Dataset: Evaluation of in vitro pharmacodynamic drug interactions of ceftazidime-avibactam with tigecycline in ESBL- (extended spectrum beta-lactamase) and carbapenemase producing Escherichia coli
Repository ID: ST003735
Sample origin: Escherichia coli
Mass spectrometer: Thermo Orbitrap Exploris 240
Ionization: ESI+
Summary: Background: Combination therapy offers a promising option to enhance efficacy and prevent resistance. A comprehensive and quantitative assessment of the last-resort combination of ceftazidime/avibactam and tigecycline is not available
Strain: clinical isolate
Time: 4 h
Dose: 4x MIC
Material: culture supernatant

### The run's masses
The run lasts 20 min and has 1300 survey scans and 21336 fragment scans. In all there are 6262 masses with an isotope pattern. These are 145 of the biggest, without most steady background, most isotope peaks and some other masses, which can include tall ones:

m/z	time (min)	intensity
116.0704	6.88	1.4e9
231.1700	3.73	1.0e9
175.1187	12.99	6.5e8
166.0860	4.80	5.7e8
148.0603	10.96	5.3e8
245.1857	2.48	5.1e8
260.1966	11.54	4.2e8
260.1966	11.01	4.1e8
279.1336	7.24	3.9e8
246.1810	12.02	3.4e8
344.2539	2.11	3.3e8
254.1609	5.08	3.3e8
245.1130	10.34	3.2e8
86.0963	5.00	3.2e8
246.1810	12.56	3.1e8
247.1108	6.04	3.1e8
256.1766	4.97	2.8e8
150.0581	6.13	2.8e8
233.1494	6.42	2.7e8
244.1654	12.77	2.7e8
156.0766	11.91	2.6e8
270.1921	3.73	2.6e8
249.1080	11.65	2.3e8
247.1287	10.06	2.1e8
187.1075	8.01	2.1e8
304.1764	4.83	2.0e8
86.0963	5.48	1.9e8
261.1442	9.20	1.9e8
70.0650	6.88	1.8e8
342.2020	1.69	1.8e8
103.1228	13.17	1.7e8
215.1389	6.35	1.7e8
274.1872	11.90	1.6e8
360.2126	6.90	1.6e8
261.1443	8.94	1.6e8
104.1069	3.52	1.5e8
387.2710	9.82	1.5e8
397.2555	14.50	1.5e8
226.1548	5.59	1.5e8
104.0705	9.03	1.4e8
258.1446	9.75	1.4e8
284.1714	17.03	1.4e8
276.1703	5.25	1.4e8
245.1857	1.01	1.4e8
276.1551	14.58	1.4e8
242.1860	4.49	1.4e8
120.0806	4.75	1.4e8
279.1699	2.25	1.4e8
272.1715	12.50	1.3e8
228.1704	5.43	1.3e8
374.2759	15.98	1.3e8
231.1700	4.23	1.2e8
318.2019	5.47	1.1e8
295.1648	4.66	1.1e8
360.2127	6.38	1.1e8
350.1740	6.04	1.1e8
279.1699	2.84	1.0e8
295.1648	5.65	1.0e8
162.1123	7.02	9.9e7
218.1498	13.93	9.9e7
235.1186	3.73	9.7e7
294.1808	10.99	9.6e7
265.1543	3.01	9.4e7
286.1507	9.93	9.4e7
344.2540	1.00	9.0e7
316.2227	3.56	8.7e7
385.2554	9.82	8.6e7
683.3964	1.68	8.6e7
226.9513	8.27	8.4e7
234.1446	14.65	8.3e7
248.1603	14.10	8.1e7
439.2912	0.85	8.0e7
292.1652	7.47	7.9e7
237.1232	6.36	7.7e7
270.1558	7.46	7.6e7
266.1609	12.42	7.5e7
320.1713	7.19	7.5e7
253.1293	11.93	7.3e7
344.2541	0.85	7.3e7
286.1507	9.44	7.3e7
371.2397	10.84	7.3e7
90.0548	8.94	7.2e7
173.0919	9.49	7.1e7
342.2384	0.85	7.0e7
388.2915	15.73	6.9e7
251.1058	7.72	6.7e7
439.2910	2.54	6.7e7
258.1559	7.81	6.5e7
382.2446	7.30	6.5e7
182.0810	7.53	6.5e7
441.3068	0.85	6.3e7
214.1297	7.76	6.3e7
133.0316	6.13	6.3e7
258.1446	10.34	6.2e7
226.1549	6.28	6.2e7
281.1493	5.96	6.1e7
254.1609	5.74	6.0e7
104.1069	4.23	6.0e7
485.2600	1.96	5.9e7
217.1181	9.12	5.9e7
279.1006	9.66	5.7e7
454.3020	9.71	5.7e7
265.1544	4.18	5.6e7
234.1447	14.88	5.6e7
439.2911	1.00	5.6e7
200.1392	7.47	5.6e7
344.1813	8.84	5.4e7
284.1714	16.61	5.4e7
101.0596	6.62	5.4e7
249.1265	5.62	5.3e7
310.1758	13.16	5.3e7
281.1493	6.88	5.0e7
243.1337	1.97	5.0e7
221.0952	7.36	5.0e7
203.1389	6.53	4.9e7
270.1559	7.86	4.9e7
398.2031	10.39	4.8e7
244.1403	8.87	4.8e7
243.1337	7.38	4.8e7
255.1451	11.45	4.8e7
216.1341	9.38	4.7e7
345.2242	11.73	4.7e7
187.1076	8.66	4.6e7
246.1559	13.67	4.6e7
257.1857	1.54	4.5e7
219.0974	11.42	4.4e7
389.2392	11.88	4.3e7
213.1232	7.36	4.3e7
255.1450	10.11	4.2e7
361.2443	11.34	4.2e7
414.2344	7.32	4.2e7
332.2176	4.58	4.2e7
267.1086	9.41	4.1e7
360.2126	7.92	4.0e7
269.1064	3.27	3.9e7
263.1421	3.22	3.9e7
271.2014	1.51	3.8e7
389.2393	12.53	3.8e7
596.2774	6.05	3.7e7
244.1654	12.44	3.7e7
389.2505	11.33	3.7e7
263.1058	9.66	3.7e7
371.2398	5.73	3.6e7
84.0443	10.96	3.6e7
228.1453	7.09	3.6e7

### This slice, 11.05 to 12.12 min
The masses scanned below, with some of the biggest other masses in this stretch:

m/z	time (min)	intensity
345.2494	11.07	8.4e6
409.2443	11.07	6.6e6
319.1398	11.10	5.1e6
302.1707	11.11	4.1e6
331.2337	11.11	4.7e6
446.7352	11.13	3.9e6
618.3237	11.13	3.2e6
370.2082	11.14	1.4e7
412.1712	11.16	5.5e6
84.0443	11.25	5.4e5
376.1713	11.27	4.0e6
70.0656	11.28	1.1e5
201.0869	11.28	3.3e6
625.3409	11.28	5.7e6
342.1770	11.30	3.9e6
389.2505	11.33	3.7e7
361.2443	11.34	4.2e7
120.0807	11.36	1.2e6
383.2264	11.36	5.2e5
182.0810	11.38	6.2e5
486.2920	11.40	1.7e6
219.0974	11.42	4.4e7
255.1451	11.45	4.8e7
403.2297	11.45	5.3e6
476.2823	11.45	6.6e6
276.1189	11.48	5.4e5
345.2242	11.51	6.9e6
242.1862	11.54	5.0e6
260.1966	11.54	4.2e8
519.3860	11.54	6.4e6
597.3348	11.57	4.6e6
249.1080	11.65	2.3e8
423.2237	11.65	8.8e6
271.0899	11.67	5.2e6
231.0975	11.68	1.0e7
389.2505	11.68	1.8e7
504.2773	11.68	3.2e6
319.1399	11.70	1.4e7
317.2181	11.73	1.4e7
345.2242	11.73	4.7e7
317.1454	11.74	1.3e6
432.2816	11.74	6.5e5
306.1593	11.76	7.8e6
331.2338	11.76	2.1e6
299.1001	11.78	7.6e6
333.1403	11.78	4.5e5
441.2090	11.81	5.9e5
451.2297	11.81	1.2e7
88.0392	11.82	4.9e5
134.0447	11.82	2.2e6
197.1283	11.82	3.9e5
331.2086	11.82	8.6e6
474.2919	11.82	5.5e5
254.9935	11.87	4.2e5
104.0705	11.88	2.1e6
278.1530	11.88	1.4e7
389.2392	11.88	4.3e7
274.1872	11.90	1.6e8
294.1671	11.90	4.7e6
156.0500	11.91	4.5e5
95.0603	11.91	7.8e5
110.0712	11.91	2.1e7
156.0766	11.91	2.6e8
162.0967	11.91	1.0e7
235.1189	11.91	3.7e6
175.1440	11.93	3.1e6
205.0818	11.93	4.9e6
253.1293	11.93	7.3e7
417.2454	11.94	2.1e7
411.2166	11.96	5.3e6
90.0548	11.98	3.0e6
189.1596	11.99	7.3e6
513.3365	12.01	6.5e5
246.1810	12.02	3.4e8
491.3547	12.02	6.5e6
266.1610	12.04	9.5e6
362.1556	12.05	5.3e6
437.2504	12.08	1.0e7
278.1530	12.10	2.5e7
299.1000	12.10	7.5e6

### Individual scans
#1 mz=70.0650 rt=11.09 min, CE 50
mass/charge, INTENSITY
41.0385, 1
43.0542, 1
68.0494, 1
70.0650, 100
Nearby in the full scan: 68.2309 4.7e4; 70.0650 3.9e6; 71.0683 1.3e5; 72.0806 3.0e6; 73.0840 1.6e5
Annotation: Ion formula C4H8N+; adduct and structure open. May be an in-source fragment.
Annotated peaks: 70.0650 C4H8N+ (precursor); 43.0542 C3H7+ loss of HCN; 41.0385 C3H5+ loss of CH3N

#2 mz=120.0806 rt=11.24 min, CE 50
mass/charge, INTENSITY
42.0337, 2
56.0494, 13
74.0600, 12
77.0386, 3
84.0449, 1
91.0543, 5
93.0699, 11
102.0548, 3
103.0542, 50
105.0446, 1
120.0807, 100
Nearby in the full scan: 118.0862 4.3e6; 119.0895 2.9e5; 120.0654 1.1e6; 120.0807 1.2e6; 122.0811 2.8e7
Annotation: Ion formula C8H10N+; adduct and structure open. May be an in-source fragment.
Annotated peaks: 120.0807 C8H10N+ (precursor); 103.0542 C8H7+ loss of NH3; 93.0699 C7H9+ loss of HCN; 91.0543 C7H7+ loss of CH3N; 77.0386 C6H5+ loss of C2H5N; 56.0494 C3H6N+ loss of C5H4

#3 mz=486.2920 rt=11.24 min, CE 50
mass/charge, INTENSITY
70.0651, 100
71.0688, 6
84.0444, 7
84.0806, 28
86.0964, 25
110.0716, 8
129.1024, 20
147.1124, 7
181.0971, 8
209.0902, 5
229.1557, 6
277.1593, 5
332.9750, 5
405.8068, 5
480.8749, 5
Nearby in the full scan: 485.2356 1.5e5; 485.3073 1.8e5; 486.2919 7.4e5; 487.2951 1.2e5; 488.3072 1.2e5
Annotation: Likely formula C22H39N5O7 ([M+H]+, ion C22H40N5O7+). Class: Polypeptides.
Annotated peaks: 181.0971 C9H13N2O2+; 147.1124 C6H15N2O2+; 129.1024 C6H13N2O+; 110.0716 C5H8N3+; 86.0964 C5H12N+; 84.0806 C5H10N+; 84.0444 C4H6NO+; 70.0651 C4H8N+

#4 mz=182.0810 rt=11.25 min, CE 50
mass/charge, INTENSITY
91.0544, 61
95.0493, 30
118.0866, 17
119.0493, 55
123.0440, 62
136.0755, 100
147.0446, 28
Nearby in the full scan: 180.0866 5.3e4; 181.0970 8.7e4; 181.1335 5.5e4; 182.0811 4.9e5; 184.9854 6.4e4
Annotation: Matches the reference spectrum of Tyrosine. Formula C9H11NO3, ion [M+H]+, structure NC(Cc1ccc(O)cc1)C(=O)O. Belongs to Carboxylic acids and derivatives.
Annotated peaks: 147.0446 C9H7O2+ loss of H2O + NH3; 136.0755 C8H10NO+ tyrosine immonium; 123.0440 C7H7O2+ loss of C2H5NO; 119.0493 C8H7O+ loss of CH5NO2; 95.0493 C6H7O+ (piece *c1ccc(O)cc1); 91.0544 C7H7+ benzyl/tropylium

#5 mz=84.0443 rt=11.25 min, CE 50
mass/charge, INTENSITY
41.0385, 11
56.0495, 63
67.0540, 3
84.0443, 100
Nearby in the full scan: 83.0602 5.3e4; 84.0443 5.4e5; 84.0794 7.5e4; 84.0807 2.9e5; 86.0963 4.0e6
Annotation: Ion formula C4H6NO+; adduct and structure open. May be an in-source fragment.
Annotated peaks: 84.0443 C4H6NO+ (precursor); 56.0495 C3H6N+ loss of CO; 41.0385 C3H5+ loss of HNCO

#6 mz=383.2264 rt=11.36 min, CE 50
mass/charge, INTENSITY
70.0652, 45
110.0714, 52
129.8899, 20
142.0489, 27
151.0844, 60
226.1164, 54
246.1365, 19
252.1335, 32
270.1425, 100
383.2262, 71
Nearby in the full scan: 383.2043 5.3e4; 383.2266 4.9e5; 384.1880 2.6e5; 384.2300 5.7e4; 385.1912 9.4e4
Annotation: Likely formula C16H32N4O5 ([M+Na]+, ion C16H32N4NaO5+). Class: Polypeptides.
Candidates for C16H32N4O5 [M+Na]+, with the chance of each: Thr-Lys-Ile, CCC(C)C(NC(=O)C(CCCCN)NC(=O)C(N)C(C)O)C(=O)O (6%); Thr-Lys-Leu, CC(C)CC(NC(=O)C(CCCCN)NC(=O)C(N)C(C)O)C(=O)O (4%); none of these (90%)
Annotated peaks: 383.2262 C16H32N4NaO5+ (precursor); 270.1425 C10H21N3NaO4+; 246.1365 C14H18N2O2+•; 226.1164 C8H17N3NaO3+; 151.0844 C6H12N2NaO+; 142.0489 C6H8NO3+; 110.0714 C5H8N3+; 70.0652 C4H8N+

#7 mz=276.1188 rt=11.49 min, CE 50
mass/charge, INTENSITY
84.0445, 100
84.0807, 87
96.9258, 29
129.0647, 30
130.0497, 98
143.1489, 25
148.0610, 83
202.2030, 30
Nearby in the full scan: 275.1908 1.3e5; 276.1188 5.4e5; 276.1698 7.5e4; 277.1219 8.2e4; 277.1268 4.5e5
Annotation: Ion formula C10H18N3O6+; adduct and structure open. Class: Carboxylic acids and derivatives.
Annotated peaks: 148.0610 C5H10NO4+; 130.0497 C5H8NO3+; 84.0807 C5H10N+; 84.0445 C4H6NO+

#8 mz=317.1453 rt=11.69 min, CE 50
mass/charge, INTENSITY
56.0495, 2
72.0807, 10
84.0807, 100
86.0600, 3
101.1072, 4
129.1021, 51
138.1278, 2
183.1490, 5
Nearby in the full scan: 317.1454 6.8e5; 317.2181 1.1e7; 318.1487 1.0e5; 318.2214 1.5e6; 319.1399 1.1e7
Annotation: Ion formula C12H21N4O6+; adduct and structure open. Another ion of the same compound would help confirm this.
Annotated peaks: 183.1490 C10H19N2O+; 129.1021 C6H13N2O+; 84.0807 C5H10N+; 72.0807 C4H10N+

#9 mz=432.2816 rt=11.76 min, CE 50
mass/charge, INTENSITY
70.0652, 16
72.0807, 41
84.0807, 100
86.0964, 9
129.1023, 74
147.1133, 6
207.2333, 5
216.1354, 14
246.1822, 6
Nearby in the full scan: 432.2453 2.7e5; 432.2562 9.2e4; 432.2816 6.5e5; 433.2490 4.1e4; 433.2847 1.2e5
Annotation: Likely formula C19H37N5O6 ([M+H]+, ion C19H38N5O6+). Class: Polypeptides.
Annotated peaks: 147.1133 C6H15N2O2+; 129.1023 C6H13N2O+; 86.0964 C5H12N+; 84.0807 C5H10N+; 72.0807 C4H10N+; 70.0652 C4H8N+

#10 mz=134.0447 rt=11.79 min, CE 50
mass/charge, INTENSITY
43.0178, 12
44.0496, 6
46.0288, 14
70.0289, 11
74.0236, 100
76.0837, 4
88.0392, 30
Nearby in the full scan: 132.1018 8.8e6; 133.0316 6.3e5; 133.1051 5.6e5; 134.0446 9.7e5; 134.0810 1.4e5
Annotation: C4H7NO4, seen as [M+H]+. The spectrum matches Aspartic acid, NC(CC(=O)O)C(=O)O (MSI level 2). (Organic acids and derivatives / Carboxylic acids and derivatives).
Annotated peaks: 88.0392 C3H6NO2+ loss of CH2O2; 74.0236 C2H4NO2+ loss of C2H4O2; 70.0289 C3H4NO+ loss of CH2O2 + H2O; 46.0288 CH4NO+ loss of C3H4O3; 44.0496 C2H6N+ loss of C2H2O4; 43.0178 C2H3O+ loss of C2H5NO3

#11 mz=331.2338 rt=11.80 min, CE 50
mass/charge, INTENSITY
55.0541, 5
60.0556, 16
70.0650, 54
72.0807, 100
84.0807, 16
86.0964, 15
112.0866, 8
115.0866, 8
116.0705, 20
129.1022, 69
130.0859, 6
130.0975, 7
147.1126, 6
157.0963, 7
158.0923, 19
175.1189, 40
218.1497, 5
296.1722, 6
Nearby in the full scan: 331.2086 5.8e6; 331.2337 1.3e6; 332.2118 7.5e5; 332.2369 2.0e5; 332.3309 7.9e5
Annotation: Likely formula C15H30N4O4 ([M+H]+, ion C15H31N4O4+).
Annotated peaks: 218.1497 C9H20N3O3+; 175.1189 C6H15N4O2+; 158.0923 C6H12N3O2+; 157.0963 C7H13N2O2+; 147.1126 C6H15N2O2+; 130.0975 C5H12N3O+; 130.0859 C6H12NO2+; 129.1022 C6H13N2O+; 116.0705 C5H10NO2+; 115.0866 C5H11N2O+; 112.0866 C5H10N3+; 86.0964 C5H12N+; 84.0807 C5H10N+; 72.0807 C4H10N+; 70.0650 C4H8N+; 55.0541 C4H7+

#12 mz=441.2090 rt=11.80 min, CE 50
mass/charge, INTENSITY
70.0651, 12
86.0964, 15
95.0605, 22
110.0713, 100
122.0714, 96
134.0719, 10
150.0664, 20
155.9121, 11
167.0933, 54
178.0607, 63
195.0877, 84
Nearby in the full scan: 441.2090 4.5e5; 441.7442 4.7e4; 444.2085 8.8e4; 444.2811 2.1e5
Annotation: Likely formula C18H28N6O7 ([M+H]+, ion C18H29N6O7+). Class: Polypeptides.
Annotated peaks: 195.0877 C8H11N4O2+; 178.0607 C8H8N3O2+; 167.0933 C7H11N4O+; 150.0664 C7H8N3O+; 134.0719 C7H8N3+; 122.0714 C6H8N3+; 110.0713 C5H8N3+; 95.0605 C5H7N2+; 86.0964 C5H12N+; 70.0651 C4H8N+

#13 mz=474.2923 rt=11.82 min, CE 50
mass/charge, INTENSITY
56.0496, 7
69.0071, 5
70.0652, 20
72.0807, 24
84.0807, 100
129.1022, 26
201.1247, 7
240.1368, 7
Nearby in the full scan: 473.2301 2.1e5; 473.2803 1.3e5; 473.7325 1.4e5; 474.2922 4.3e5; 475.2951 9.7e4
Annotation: Ion formula C21H40N5O7+; adduct and structure open.
Annotated peaks: 129.1022 C6H13N2O+; 84.0807 C5H10N+; 72.0807 C4H10N+; 70.0652 C4H8N+; 56.0496 C3H6N+

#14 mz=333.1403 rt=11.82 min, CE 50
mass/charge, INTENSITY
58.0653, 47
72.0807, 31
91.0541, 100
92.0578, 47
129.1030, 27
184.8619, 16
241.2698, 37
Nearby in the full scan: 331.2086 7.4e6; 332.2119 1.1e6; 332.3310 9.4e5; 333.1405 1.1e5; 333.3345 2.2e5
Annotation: Fragments with one fitting formula: 91.0541 C7H7+, 72.0807 C4H10N+, 58.0653 C3H8N+. Ranked ion formulas (unconfirmed): C18H19F2N2O2+, score 0.43; C12H21N4O7+, score 0.19. The spectrum may be mixed.

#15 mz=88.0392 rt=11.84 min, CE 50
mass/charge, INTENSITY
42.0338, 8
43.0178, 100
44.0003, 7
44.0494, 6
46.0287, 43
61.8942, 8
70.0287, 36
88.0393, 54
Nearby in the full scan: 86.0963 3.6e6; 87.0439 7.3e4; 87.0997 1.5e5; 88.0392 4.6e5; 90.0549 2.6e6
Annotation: Elutes with scan 10, whose fragments include this mass, so it may be a piece formed before the scan. Without that clue: Ion formula C3H6NO2+; adduct and structure open. May be an in-source fragment.
Annotated peaks: 88.0393 C3H6NO2+ (precursor); 70.0287 C3H4NO+ loss of H2O; 46.0287 CH4NO+ loss of C2H2O; 44.0494 C2H6N+ loss of CO2; 43.0178 C2H3O+ loss of CH3NO; 42.0338 C2H4N+ loss of CH2O2

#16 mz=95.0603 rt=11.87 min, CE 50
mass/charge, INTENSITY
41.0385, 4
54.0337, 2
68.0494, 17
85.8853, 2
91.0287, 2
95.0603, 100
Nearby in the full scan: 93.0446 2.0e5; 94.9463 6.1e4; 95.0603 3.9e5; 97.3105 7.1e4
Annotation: Likely formula C5H6N2 ([M+H]+, ion C5H7N2+).
Annotated peaks: 95.0603 C5H7N2+ (precursor); 68.0494 C4H6N+ loss of HCN; 54.0337 C3H4N+ loss of C2H3N; 41.0385 C3H5+ loss of C2H2N2

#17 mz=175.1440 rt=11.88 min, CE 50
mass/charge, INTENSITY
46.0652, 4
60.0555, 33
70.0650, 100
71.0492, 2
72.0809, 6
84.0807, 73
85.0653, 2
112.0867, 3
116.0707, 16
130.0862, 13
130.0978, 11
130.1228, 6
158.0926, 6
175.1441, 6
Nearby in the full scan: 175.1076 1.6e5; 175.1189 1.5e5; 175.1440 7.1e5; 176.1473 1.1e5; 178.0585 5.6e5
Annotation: Ion formula C8H19N2O2+; adduct and structure open. Class: Carboxylic acids and derivatives.
Annotated peaks: 175.1441 C8H19N2O2+ (precursor); 130.1228 C7H16NO+ loss of CH3NO; 130.0862 C6H12NO2+ loss of C2H7N; 116.0707 C5H10NO2+ loss of C3H9N; 84.0807 C5H10N+ loss of C3H9NO2; 72.0809 C4H10N+; 70.0650 C4H8N+; 46.0652 C2H8N+

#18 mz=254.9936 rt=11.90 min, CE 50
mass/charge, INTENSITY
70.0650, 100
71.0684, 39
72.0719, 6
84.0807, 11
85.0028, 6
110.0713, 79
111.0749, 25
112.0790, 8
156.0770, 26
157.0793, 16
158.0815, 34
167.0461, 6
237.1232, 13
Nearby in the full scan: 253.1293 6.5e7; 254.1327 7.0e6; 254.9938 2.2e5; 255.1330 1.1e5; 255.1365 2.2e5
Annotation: Unassigned. The spectrum may be mixed.

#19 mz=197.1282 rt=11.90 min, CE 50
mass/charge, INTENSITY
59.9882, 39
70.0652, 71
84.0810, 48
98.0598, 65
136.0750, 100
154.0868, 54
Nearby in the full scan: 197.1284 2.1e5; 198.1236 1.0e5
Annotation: Ion formula C10H17N2O2+; adduct and structure open.
Annotated peaks: 154.0868 C8H12NO2+ loss of C2H5N; 136.0750 C8H10NO+ loss of C2H7NO; 98.0598 C5H8NO+ loss of C5H9NO; 84.0810 C5H10N+; 70.0652 C4H8N+

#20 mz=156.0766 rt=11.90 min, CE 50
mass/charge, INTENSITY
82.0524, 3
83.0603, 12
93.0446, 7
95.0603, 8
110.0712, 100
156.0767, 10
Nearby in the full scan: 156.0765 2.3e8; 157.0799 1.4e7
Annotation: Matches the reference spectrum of histidine. Formula C6H9N3O2, ion [M+H]+, structure NC(Cc1cnc[nH]1)C(=O)O. Compound class: Organic acids and derivatives > Carboxylic acids and derivatives.
Annotated peaks: 156.0767 C6H10N3O2+ (precursor); 110.0712 C5H8N3+ histidine immonium; 95.0603 C5H7N2+ loss of CH3NO2; 93.0446 C5H5N2+ loss of CH5NO2; 83.0603 C4H7N2+ (piece *Cc1cnc[nH]1)

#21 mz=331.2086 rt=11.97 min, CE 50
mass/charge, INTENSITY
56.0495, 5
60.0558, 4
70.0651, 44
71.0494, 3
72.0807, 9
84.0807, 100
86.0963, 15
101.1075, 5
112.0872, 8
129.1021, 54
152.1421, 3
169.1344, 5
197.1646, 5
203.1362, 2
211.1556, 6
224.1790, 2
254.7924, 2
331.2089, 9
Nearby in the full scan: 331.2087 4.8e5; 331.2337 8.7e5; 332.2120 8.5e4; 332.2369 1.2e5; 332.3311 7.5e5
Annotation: Likely formula C13H26N6O4 ([M+H]+, ion C13H27N6O4+). The spectrum may be mixed.
Candidates for C13H26N6O4 [M+H]+, with the chance of each: Arg-Val-Gly, CC(C)C(NC(=O)C(N)CCCN=C(N)N)C(=O)NCC(=O)O (10%); none of these (90%)
Annotated peaks: 331.2089 C13H27N6O4+ (precursor); 211.1556 C10H19N4O+; 197.1646 C11H21N2O+; 169.1344 C9H17N2O+; 129.1021 C6H13N2O+; 112.0872 C5H10N3+; 101.1075 C5H13N2+; 86.0963 C5H12N+; 84.0807 C5H10N+; 72.0807 C4H10N+; 70.0651 C4H8N+; 56.0495 C3H6N+

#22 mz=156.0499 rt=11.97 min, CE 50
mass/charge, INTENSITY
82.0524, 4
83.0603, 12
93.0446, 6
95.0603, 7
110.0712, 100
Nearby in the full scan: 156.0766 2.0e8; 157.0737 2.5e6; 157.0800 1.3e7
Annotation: No annotation. The spectrum may be mixed.

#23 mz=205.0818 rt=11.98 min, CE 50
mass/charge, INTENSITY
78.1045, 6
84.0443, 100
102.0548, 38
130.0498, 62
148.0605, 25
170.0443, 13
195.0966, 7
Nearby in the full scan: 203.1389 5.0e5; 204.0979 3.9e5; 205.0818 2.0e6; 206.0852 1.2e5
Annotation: Tentatively glycyl-glutamate, NCC(=O)NC(CCC(=O)O)C(=O)O or a related isomer (C7H12N2O5, [M+H]+). Class: Carboxylic acids and derivatives.
Annotated peaks: 170.0443 C7H8NO4+ loss of H2O + NH3; 148.0605 C5H10NO4+ loss of C2H3NO; 130.0498 C5H8NO3+ loss of C2H5NO2; 102.0548 C4H8NO2+; 84.0443 C4H6NO+

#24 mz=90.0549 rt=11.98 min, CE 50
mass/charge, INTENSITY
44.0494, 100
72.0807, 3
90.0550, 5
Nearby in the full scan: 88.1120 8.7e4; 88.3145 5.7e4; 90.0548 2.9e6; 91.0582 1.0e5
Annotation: Tentatively Alanine, CC(N)C(=O)O (C3H7NO2, [M+H]+). Class: Carboxylic acids and derivatives.
Candidates for C3H7NO2 [M+H]+, with the chance of each: Alanine, CC(N)C(=O)O (51%); Sarcosine, CNCC(=O)O (13%); none of these (36%)
Annotated peaks: 90.0550 C3H8NO2+ (precursor); 44.0494 C2H6N+ loss of CH2O2

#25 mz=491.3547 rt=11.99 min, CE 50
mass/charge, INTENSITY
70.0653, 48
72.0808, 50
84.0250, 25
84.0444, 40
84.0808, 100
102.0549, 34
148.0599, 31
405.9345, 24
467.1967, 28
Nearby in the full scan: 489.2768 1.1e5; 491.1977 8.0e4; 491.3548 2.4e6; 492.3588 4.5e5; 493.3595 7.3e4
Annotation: Likely formula C11H23N3O3 ([2M+H]+, ion C22H47N6O6+). Class: Carboxylic acids and derivatives. Another ion of the same compound would help confirm this.
Annotated peaks: 148.0599 C5H10NO4+; 102.0549 C4H8NO2+; 84.0808 C5H10N+; 84.0444 C4H6NO+; 72.0808 C4H10N+; 70.0653 C4H8N+

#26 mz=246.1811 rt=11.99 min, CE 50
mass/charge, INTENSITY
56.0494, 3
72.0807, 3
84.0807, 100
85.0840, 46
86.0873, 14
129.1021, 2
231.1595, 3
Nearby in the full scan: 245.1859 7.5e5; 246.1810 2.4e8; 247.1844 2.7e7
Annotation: Comes out with scan 25, and together they fit one molecule, C11H23N3O3, as [2M+H]+ there and [M+H]+ here. Tentatively Lysylvaline, CC(C)C(NC(=O)C(N)CCCCN)C(=O)O or a related isomer (C11H23N3O3, [M+H]+). Class: Carboxylic acids and derivatives.
Candidates for C11H23N3O3 [M+H]+, with the chance of each: Lysylvaline, CC(C)C(NC(=O)C(N)CCCCN)C(=O)O (12%); none of these (88%)
Annotated peaks: 84.0807 C5H10N+

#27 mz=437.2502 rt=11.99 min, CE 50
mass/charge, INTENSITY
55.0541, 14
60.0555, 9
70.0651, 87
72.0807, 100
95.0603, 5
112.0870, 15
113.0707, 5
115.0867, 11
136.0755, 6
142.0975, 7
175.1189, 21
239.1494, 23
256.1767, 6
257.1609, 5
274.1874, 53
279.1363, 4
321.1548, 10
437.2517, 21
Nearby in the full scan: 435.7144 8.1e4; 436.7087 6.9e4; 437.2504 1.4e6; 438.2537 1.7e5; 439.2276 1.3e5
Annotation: Tentatively Val-Arg-Tyr, CC(C)C(N)C(=O)NC(CCCN=C(N)N)C(=O)NC(Cc1ccc(O)cc1)C(=O)O or a related isomer (C20H32N6O5, [M+H]+). Class: Polypeptides.
Candidates for C20H32N6O5 [M+H]+, with the chance of each: Val-Arg-Tyr, CC(C)C(N)C(=O)NC(CCCN=C(N)N)C(=O)NC(Cc1ccc(O)cc1)C(=O)O (29%); none of these (71%)
Annotated peaks: 437.2517 C20H33N6O5+ (precursor); 321.1548 C15H21N4O4+; 274.1874 C11H24N5O3+; 257.1609 C11H21N4O3+; 256.1767 C11H22N5O2+; 239.1494 C11H19N4O2+; 175.1189 C6H15N4O2+; 142.0975 C6H12N3O+; 136.0755 C8H10NO+; 115.0867 C5H11N2O+; 113.0707 C5H9N2O+; 112.0870 C5H10N3+; 95.0603 C5H7N2+; 72.0807 C4H10N+; 70.0651 C4H8N+; 55.0541 C4H7+

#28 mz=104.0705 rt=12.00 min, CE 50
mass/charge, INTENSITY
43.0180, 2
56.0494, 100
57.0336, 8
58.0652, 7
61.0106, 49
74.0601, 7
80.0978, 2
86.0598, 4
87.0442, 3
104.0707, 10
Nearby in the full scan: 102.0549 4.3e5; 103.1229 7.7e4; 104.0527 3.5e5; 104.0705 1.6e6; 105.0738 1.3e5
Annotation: Likely formula C4H9NO2 ([M+H]+, ion C4H10NO2+).
Candidates for C4H9NO2 [M+H]+, with the chance of each: (3-aminooxetan-3-yl)methanol, NC1(CO)COC1 (11%); none of these (89%)
Annotated peaks: 104.0707 C4H10NO2+ (precursor); 74.0601 C3H8NO+ loss of CH2O; 58.0652 C3H8N+ loss of CH2O2; 57.0336 C3H5O+ loss of CH5NO; 56.0494 C3H6N+ loss of CH4O2

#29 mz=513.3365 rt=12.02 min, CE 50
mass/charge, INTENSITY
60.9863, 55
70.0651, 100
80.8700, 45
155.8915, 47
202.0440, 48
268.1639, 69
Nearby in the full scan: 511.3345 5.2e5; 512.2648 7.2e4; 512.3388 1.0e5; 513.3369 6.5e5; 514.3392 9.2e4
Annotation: Appears at about the same time as scan 26, and the two masses fit one molecule, C11H23N3O3, as [M+H]+ there and [2M+Na]+ here. Tentatively Lysylvaline, CC(C)C(NC(=O)C(N)CCCCN)C(=O)O or a related isomer (C11H23N3O3, [2M+Na]+). Class: Carboxylic acids and derivatives. Another ion of the same compound would help confirm this.
Annotated peaks: 202.0440 C4H9N3NaO5+; 70.0651 C4H8N+

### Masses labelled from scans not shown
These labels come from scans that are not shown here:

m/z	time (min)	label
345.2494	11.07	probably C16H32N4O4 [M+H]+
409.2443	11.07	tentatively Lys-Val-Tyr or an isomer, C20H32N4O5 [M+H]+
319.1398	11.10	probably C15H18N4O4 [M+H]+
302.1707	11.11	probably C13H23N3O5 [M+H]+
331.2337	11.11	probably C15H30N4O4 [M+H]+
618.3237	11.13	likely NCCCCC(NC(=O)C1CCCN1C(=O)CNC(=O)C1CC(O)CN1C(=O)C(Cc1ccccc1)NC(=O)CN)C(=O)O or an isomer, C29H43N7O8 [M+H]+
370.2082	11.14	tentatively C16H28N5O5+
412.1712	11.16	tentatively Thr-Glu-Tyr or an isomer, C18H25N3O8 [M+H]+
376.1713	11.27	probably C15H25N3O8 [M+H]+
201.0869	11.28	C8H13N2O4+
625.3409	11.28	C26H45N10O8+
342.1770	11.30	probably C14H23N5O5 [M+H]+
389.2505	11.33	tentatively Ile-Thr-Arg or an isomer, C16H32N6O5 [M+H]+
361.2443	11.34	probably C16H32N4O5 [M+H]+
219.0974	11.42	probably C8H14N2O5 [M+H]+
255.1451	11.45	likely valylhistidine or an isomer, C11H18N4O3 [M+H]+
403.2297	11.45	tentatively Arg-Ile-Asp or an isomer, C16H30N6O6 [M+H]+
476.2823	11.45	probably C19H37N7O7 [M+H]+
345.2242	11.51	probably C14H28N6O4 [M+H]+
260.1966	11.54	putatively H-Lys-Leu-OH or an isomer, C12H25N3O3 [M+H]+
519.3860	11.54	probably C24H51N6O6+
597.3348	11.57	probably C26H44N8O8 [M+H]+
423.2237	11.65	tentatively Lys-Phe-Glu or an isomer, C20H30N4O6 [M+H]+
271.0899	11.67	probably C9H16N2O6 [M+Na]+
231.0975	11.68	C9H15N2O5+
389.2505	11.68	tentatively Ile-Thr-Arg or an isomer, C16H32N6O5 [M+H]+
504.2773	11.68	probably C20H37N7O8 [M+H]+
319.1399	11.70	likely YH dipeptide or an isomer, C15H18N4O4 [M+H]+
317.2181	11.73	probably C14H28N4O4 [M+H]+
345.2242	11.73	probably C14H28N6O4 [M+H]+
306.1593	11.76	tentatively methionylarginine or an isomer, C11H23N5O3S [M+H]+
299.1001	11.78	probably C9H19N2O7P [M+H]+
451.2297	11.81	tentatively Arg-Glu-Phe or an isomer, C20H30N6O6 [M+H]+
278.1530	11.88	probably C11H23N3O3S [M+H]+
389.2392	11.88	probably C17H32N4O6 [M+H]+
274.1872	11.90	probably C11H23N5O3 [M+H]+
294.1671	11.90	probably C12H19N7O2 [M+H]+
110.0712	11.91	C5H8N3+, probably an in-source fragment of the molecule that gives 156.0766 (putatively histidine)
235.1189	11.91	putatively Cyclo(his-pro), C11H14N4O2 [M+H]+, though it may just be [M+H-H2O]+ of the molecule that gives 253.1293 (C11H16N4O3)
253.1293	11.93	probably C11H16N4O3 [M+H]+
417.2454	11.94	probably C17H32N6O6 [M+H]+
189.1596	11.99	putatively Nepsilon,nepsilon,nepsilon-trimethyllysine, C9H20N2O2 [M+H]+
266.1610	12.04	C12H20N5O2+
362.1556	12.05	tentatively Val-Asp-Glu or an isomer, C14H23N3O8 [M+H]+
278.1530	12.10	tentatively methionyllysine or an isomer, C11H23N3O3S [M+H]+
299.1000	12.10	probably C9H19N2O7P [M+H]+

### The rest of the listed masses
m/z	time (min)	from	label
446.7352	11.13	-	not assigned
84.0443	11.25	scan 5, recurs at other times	C4H6NO+ (perhaps background, or a peak's tail)
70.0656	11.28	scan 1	C4H8N+
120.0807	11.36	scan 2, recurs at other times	C8H10N+ (perhaps background, or a peak's tail)
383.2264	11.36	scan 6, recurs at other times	probably C16H32N4O5 [M+Na]+ (perhaps background, or a peak's tail)
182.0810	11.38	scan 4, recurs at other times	putatively Tyrosine, C9H11NO3 [M+H]+ (perhaps background, or a peak's tail)
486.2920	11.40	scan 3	probably C22H39N5O7 [M+H]+
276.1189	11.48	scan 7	C10H18N3O6+
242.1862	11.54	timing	probably [M+H-H2O]+ of the molecule that gives 260.1966 (putatively H-Lys-Leu-OH or an isomer)
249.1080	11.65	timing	probably [M+H]+ of the molecule that gives 271.0899 (C9H16N2O6)
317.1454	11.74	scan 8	probably C12H21N4O6+
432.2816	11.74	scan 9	probably C19H37N5O6 [M+H]+
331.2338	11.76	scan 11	probably C15H30N4O4 [M+H]+
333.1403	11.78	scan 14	not assigned
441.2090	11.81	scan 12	probably C18H28N6O7 [M+H]+
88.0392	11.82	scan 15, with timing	C3H6NO2+, probably an in-source fragment of the molecule that gives 134.0447 (putatively Aspartic acid)
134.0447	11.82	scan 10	putatively Aspartic acid, C4H7NO4 [M+H]+
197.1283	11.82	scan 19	C10H17N2O2+
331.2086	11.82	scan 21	probably C13H26N6O4 [M+H]+ (the spectrum may be mixed)
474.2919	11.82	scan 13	C21H40N5O7+
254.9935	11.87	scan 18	not assigned
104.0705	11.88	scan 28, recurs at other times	probably C4H9NO2 [M+H]+ (perhaps background, or a peak's tail)
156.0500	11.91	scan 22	not assigned
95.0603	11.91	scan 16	probably C5H6N2 [M+H]+
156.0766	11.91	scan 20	putatively histidine, C6H9N3O2 [M+H]+
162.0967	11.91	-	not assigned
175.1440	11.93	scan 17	C8H19N2O2+
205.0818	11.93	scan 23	tentatively glycyl-glutamate or an isomer, C7H12N2O5 [M+H]+
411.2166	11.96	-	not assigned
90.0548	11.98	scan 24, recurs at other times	tentatively Alanine, C3H7NO2 [M+H]+ (perhaps background, or a peak's tail)
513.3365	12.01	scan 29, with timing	probably [2M+Na]+ of the molecule that gives 246.1810 (tentatively Lysylvaline or an isomer)
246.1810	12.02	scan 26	tentatively Lysylvaline or an isomer, C11H23N3O3 [M+H]+
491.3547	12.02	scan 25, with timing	probably [2M+H]+ of the molecule that gives 246.1810 (tentatively Lysylvaline or an isomer)
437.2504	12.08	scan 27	tentatively Val-Arg-Tyr or an isomer, C20H32N6O5 [M+H]+

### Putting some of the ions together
- At 11.54 min, 2 masses probably come from one molecule, putatively H-Lys-Leu-OH or an isomer (C12H25N3O3): 260.1966 [M+H]+ and 242.1862 [M+H-H2O]+.
- At 11.67 min, 2 masses probably come from one molecule, C9H16N2O6: 271.0899 [M+Na]+ and 249.1080 [M+H]+.
- At 11.82 min, 2 masses probably come from one molecule, putatively Aspartic acid (C4H7NO4): 134.0447 [M+H]+ and 88.0392 fragment.
- At 11.91 min, 2 masses probably come from one molecule, putatively histidine (C6H9N3O2): 156.0766 [M+H]+ and 110.0712 fragment.
- At 12.02 min, 3 masses probably come from one molecule, tentatively Lysylvaline or an isomer (C11H23N3O3): 246.1810 [M+H]+, 491.3547 [2M+H]+ and 513.3365 [2M+Na]+.